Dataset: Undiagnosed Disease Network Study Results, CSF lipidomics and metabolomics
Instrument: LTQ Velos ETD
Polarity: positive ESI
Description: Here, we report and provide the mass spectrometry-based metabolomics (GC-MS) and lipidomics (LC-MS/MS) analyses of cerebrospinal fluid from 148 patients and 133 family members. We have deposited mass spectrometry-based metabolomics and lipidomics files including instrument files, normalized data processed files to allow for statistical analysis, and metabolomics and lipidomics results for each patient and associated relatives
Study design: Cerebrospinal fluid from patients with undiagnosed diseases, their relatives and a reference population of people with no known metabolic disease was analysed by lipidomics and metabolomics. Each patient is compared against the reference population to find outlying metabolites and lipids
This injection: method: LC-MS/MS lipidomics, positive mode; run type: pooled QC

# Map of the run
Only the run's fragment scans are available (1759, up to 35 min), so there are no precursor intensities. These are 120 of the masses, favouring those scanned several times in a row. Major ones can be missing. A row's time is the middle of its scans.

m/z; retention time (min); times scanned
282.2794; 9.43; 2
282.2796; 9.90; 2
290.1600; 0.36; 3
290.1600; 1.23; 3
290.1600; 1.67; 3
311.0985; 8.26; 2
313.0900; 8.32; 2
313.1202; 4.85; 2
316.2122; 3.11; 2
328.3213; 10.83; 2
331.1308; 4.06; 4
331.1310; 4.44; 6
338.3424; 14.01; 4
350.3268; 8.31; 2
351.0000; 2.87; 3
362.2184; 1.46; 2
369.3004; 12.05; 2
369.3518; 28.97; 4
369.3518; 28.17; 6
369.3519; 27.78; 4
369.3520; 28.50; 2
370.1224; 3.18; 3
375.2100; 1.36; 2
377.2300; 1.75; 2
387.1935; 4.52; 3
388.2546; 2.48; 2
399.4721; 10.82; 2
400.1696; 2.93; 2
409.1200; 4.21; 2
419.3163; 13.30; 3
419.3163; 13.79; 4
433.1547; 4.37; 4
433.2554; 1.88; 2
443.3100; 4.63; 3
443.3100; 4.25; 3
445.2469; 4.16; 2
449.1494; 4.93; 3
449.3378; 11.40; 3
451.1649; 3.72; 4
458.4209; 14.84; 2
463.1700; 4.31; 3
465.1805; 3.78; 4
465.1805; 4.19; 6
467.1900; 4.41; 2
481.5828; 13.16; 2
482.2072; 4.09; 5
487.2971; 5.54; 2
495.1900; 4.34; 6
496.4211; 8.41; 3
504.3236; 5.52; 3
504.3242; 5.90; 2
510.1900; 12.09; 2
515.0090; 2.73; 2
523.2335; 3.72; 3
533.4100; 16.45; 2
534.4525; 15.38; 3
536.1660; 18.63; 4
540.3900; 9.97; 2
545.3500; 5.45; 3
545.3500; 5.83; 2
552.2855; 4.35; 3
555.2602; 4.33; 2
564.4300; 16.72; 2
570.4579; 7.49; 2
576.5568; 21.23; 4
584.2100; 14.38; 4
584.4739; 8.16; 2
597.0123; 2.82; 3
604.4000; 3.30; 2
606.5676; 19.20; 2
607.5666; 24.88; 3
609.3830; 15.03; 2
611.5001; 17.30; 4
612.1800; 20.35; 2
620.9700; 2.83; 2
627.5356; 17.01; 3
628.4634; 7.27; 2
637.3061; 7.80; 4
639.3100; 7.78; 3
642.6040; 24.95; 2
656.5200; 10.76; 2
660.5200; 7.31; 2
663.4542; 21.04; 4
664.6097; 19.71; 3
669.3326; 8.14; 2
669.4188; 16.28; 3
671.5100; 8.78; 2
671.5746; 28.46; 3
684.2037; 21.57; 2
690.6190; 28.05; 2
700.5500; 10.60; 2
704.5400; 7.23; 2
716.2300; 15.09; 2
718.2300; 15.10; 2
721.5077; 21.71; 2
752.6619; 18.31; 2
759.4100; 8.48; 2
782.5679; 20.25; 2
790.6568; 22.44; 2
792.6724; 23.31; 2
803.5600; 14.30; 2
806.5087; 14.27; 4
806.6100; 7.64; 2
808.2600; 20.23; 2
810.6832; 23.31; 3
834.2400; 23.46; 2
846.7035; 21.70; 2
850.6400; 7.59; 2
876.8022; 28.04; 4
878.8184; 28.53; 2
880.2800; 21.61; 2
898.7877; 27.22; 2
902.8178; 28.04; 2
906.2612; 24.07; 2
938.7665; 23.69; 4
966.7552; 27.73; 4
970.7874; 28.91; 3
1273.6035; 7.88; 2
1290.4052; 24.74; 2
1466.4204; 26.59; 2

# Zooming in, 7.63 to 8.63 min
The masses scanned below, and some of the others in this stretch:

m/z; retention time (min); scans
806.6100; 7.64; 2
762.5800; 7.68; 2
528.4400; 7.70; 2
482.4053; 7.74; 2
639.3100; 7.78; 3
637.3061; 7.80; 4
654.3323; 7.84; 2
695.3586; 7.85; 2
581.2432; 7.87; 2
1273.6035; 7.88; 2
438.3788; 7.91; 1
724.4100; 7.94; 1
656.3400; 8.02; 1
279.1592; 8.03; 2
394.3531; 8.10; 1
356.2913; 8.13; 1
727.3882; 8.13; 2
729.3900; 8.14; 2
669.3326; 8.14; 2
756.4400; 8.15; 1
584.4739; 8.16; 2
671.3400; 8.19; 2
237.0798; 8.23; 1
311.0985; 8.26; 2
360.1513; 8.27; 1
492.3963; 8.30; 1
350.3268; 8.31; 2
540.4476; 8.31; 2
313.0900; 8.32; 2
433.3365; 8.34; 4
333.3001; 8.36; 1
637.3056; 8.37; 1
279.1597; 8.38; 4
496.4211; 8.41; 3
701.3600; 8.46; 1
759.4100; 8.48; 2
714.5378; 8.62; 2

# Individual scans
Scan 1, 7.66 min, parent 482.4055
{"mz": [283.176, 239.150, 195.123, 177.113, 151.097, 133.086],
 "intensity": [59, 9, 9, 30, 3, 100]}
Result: Likely formula C25H52O7 ([M+NH4]+, ion C25H56NO7+). Class: Organooxygen compounds.
Peaks: 283.176: C12H27O7+ loss of C13H29N | 239.150: C10H23O6+ | 195.123: C8H19O5+
Ranked candidates for C25H52O7 [M+NH4]+: 0.24 CCCCCCCCCCCCCOCCOCCOCCOCCOCCOCCO | 0.08 CCCCCCCCCCCC(C)OCCOCCOCCOCCOCCOCCO (in silico) | 0.68 something else

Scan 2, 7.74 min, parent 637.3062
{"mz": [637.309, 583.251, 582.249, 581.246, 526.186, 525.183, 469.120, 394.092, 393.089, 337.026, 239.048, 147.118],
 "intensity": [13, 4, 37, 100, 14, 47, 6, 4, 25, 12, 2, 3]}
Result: Ion formula probably C33H51O8P2+.
Peaks: 637.309: C33H51O8P2+ precursor | 581.246: C29H43O8P2+ loss of C4H8 | 525.183: C25H35O8P2+ loss of C8H16 | 469.120: C21H27O8P2+ loss of C12H24
Ranked candidates for C33H50O8P2 [M+H]+: 0.47 CC(C)(C)c1ccc(OP2(=O)OCC3(CO2)COP(=O)(Oc2ccc(C(C)(C)C)cc2C(C)(C)C)OC3)c(C(C)(C)C)c1 | 0.53 something else

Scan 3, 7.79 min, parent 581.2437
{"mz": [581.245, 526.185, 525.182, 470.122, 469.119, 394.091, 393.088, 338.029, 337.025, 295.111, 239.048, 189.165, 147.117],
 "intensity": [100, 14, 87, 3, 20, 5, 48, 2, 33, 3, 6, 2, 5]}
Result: Mass differences fit C4H8 to 525.182. Small ions: 147.117 C11H15+.

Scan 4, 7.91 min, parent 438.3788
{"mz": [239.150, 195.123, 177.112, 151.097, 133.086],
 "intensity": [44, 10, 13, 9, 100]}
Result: Likely formula C23H48O6 ([M+NH4]+, ion C23H52NO6+). Class: Organooxygen compounds.
Peaks: 239.150: C10H23O6+ loss of C13H29N | 195.123: C8H19O5+ | 151.097: C6H15O4+
Ranked candidates for C23H48O6 [M+NH4]+: 0.14 CCCCCCCCCCCC(C)OCCOCCOCCOCCOCCO (in silico) | 0.10 2-[2-[2-[2-(2-tridecoxyethoxy)ethoxy]ethoxy]ethoxy]ethanol, CCCCCCCCCCCCCOCCOCCOCCOCCOCCO | 0.76 something else

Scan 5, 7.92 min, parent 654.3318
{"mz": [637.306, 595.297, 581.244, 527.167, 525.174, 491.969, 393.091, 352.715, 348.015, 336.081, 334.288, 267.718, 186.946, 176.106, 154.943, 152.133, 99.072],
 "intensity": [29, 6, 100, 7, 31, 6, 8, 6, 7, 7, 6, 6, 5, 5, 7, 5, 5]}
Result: Ion formula probably C33H54NO8P2+.
Peaks: 637.306: C33H51O8P2+ loss of NH3 | 595.297: C31H49O7P2+ loss of C2H5NO | 581.244: C29H43O8P2+ loss of C4H11N
Ranked candidates for C33H50O8P2 [M+NH4]+: 0.33 CC(C)(C)c1ccc(OP2(=O)OCC3(CO2)COP(=O)(Oc2ccc(C(C)(C)C)cc2C(C)(C)C)OC3)c(C(C)(C)C)c1 | 0.67 something else

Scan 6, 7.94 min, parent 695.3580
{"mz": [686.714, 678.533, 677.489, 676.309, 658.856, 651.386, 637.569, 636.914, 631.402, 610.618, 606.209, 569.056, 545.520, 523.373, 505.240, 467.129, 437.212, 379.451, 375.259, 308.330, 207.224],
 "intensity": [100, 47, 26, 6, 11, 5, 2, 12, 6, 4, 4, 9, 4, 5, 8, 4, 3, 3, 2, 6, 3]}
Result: Ion formula probably C35H57N2O8P2+. This ion alone may not settle the call.

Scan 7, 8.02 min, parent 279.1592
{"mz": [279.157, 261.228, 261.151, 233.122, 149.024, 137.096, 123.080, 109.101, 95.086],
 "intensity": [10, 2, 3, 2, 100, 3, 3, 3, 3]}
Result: [M+H]+ of C16H22O4; a weak lead is Dibutyl phthalate, CCCCOC(=O)c1ccccc1C(=O)OCCCC or something close to it. Class: Benzene and substituted derivatives.
Peaks: 279.157: C16H23O4+ precursor | 149.024: C8H5O3+ loss of C8H18O

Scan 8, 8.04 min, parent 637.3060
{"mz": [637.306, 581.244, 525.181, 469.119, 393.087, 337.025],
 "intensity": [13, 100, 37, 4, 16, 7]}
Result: Ion formula probably C33H51O8P2+. This ion alone may not settle the call.
Peaks: 637.306: C33H51O8P2+ precursor | 581.244: C29H43O8P2+ loss of C4H8 | 525.181: C25H35O8P2+ loss of C8H16 | 469.119: C21H27O8P2+ loss of C12H24 | 393.087: C15H23O8P2+ | 337.025: C11H15O8P2+

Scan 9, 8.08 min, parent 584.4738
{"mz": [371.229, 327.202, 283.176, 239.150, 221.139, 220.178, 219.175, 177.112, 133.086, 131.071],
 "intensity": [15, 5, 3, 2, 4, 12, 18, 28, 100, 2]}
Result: Likely formula C30H62O9 ([M+NH4]+, ion C30H66NO9+). Class: Organooxygen compounds.
Peaks: 371.229: C16H35O9+ | 327.202: C14H31O8+ | 219.175: C15H23O+ | 177.112: C8H17O4+ | 133.086: C6H13O3+
Ranked candidates for C30H62O9 [M+NH4]+: 0.50 CCCCCCCCCCCCCCOCCOCCOCCOCCOCCOCCOCCOCCO | 0.50 something else

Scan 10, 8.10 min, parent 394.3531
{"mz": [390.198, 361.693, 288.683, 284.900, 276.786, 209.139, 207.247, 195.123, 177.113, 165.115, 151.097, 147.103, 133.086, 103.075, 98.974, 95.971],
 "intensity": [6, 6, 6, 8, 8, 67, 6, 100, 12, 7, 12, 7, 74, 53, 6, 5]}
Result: Likely formula C21H44O5 ([M+NH4]+, ion C21H48NO5+). Class: Organooxygen compounds.
Peaks: 209.139: C9H21O5+ loss of C12H27N | 195.123: C8H19O5+ loss of C13H29N | 151.097: C6H15O4+ | 147.103: C7H15O3+ | 103.075: C5H11O2+
Ranked candidates for C21H44O5 [M+NH4]+: 0.44 2-[2-[2-(2-tridecoxyethoxy)ethoxy]ethoxy]ethanol, CCCCCCCCCCCCCOCCOCCOCCOCCO | 0.03 1-[2-[2-[2-(2-methoxyethoxy)ethoxy]ethoxy]ethoxy]dodecane, CCCCCCCCCCCCOCCOCCOCCOCCOC | 0.53 something else

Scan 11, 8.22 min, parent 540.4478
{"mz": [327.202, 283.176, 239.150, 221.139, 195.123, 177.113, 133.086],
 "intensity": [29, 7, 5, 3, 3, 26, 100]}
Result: [M+NH4]+ of C28H58O8; a weak lead is CCCCCCCCCCCCCCOCCOCCOCCOCCOCCOCCOCCO or something close to it. Class: Organooxygen compounds.
Peaks: 327.202: C14H31O8+ | 283.176: C12H27O7+ | 239.150: C10H23O6+

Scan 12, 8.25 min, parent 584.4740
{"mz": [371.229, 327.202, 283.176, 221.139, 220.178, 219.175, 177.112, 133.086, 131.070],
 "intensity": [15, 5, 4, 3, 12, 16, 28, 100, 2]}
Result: Likely formula C30H62O9 ([M+NH4]+, ion C30H66NO9+). Class: Organooxygen compounds.
Peaks: 371.229: C16H35O9+ | 327.202: C14H31O8+ | 283.176: C12H27O7+ | 219.175: C15H23O+ | 177.112: C8H17O4+ | 133.086: C6H13O3+
Ranked candidates for C30H62O9 [M+NH4]+: 0.50 CCCCCCCCCCCCCCOCCOCCOCCOCCOCCOCCOCCOCCO | 0.50 something else

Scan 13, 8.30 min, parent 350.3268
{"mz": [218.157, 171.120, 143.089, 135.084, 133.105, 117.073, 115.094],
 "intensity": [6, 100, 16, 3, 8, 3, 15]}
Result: Ion formula probably C19H44NO4+. This spectrum alone may not be enough to confirm it. Much of the strong signal is not assigned to this ion.

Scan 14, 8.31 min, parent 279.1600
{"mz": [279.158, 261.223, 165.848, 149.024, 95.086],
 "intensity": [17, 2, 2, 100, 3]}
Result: Likely formula C16H22O4 ([M+H]+, ion C16H23O4+). Class: Benzene and substituted derivatives. This scan alone may not settle the call.
Peaks: 279.158: C16H23O4+ precursor | 149.024: C8H5O3+ loss of C8H18O

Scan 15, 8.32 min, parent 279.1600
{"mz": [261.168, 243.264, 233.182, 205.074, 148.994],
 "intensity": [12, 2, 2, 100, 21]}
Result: Ion formula probably C16H23O4+. This scan alone may not settle the call. Much of the strong signal is not assigned to this ion.

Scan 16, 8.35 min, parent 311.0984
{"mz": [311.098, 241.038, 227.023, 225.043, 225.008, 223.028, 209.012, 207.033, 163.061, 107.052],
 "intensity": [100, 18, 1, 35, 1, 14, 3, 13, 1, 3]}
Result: Reads as siloxane background ion.

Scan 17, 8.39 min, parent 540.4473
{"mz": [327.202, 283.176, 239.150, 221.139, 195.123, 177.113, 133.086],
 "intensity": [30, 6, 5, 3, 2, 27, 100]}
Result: [M+NH4]+ of C28H58O8; a weak lead is CCCCCCCCCCCCCCOCCOCCOCCOCCOCCOCCOCCO or something close to it. Class: Organooxygen compounds.
Peaks: 327.202: C14H31O8+ | 283.176: C12H27O7+ | 239.150: C10H23O6+

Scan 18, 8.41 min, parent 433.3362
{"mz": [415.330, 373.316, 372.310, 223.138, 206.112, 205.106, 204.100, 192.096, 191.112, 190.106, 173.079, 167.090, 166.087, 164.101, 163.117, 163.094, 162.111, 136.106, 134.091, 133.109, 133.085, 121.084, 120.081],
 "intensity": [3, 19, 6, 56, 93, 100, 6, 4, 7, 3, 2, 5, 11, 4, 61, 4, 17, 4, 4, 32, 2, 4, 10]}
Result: Mass differences fit C2H4O2 to 373.316. Small ions: 120.081 C8H10N+.

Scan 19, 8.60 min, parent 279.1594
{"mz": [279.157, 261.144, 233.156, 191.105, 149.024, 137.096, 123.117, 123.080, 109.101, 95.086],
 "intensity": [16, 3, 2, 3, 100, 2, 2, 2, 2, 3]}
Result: [M+H]+ of C16H22O4; a weak lead is Dibutyl phthalate, CCCCOC(=O)c1ccccc1C(=O)OCCCC or something close to it. Class: Benzene and substituted derivatives.
Peaks: 279.157: C16H23O4+ precursor | 149.024: C8H5O3+ loss of C8H18O

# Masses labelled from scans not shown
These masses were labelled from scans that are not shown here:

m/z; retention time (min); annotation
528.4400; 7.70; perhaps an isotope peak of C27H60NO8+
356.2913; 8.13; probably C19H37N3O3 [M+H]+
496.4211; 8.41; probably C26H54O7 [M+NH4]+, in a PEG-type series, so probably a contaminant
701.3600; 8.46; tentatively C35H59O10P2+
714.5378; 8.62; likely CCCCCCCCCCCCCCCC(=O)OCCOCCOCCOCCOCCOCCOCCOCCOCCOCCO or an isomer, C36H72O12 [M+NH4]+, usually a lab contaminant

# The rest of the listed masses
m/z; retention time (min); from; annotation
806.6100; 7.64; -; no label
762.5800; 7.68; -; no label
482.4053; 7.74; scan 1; probably C25H52O7 [M+NH4]+, in a PEG-type series, so probably a contaminant
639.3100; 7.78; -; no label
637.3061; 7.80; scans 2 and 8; tentatively C33H51O8P2+
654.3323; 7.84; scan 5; tentatively C33H54NO8P2+
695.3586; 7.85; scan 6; tentatively C35H57N2O8P2+
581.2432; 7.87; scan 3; no label
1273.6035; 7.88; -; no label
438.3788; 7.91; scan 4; probably C23H48O6 [M+NH4]+, in a PEG-type series, so probably a contaminant
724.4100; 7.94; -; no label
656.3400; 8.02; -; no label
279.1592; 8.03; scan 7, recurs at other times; tentatively Dibutyl phthalate or an isomer, C16H22O4 [M+H]+, usually a lab contaminant (perhaps background, or a peak's tail)
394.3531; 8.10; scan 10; probably C21H44O5 [M+NH4]+, in a PEG-type series, so probably a contaminant
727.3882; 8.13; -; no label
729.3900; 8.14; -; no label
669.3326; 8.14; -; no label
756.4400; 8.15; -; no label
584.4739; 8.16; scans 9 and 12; probably C30H62O9 [M+NH4]+, in a PEG-type series, so probably a contaminant
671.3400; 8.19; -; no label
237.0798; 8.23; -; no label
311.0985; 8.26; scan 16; probably a siloxane background ion
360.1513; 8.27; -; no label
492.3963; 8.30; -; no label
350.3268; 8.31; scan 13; tentatively C19H44NO4+ (the spectrum may be mixed), in a PEG-type series, so probably a contaminant
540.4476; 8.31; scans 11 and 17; tentatively CCCCCCCCCCCCCCOCCOCCOCCOCCOCCOCCOCCO or an isomer, C28H58O8 [M+NH4]+, usually a lab contaminant
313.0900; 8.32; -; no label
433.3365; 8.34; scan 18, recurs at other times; no label (perhaps background, or a peak's tail)
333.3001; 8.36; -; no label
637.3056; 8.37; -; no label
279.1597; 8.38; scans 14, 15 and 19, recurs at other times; tentatively Dibutyl phthalate or an isomer, C16H22O4 [M+H]+, usually a lab contaminant (perhaps background, or a peak's tail)
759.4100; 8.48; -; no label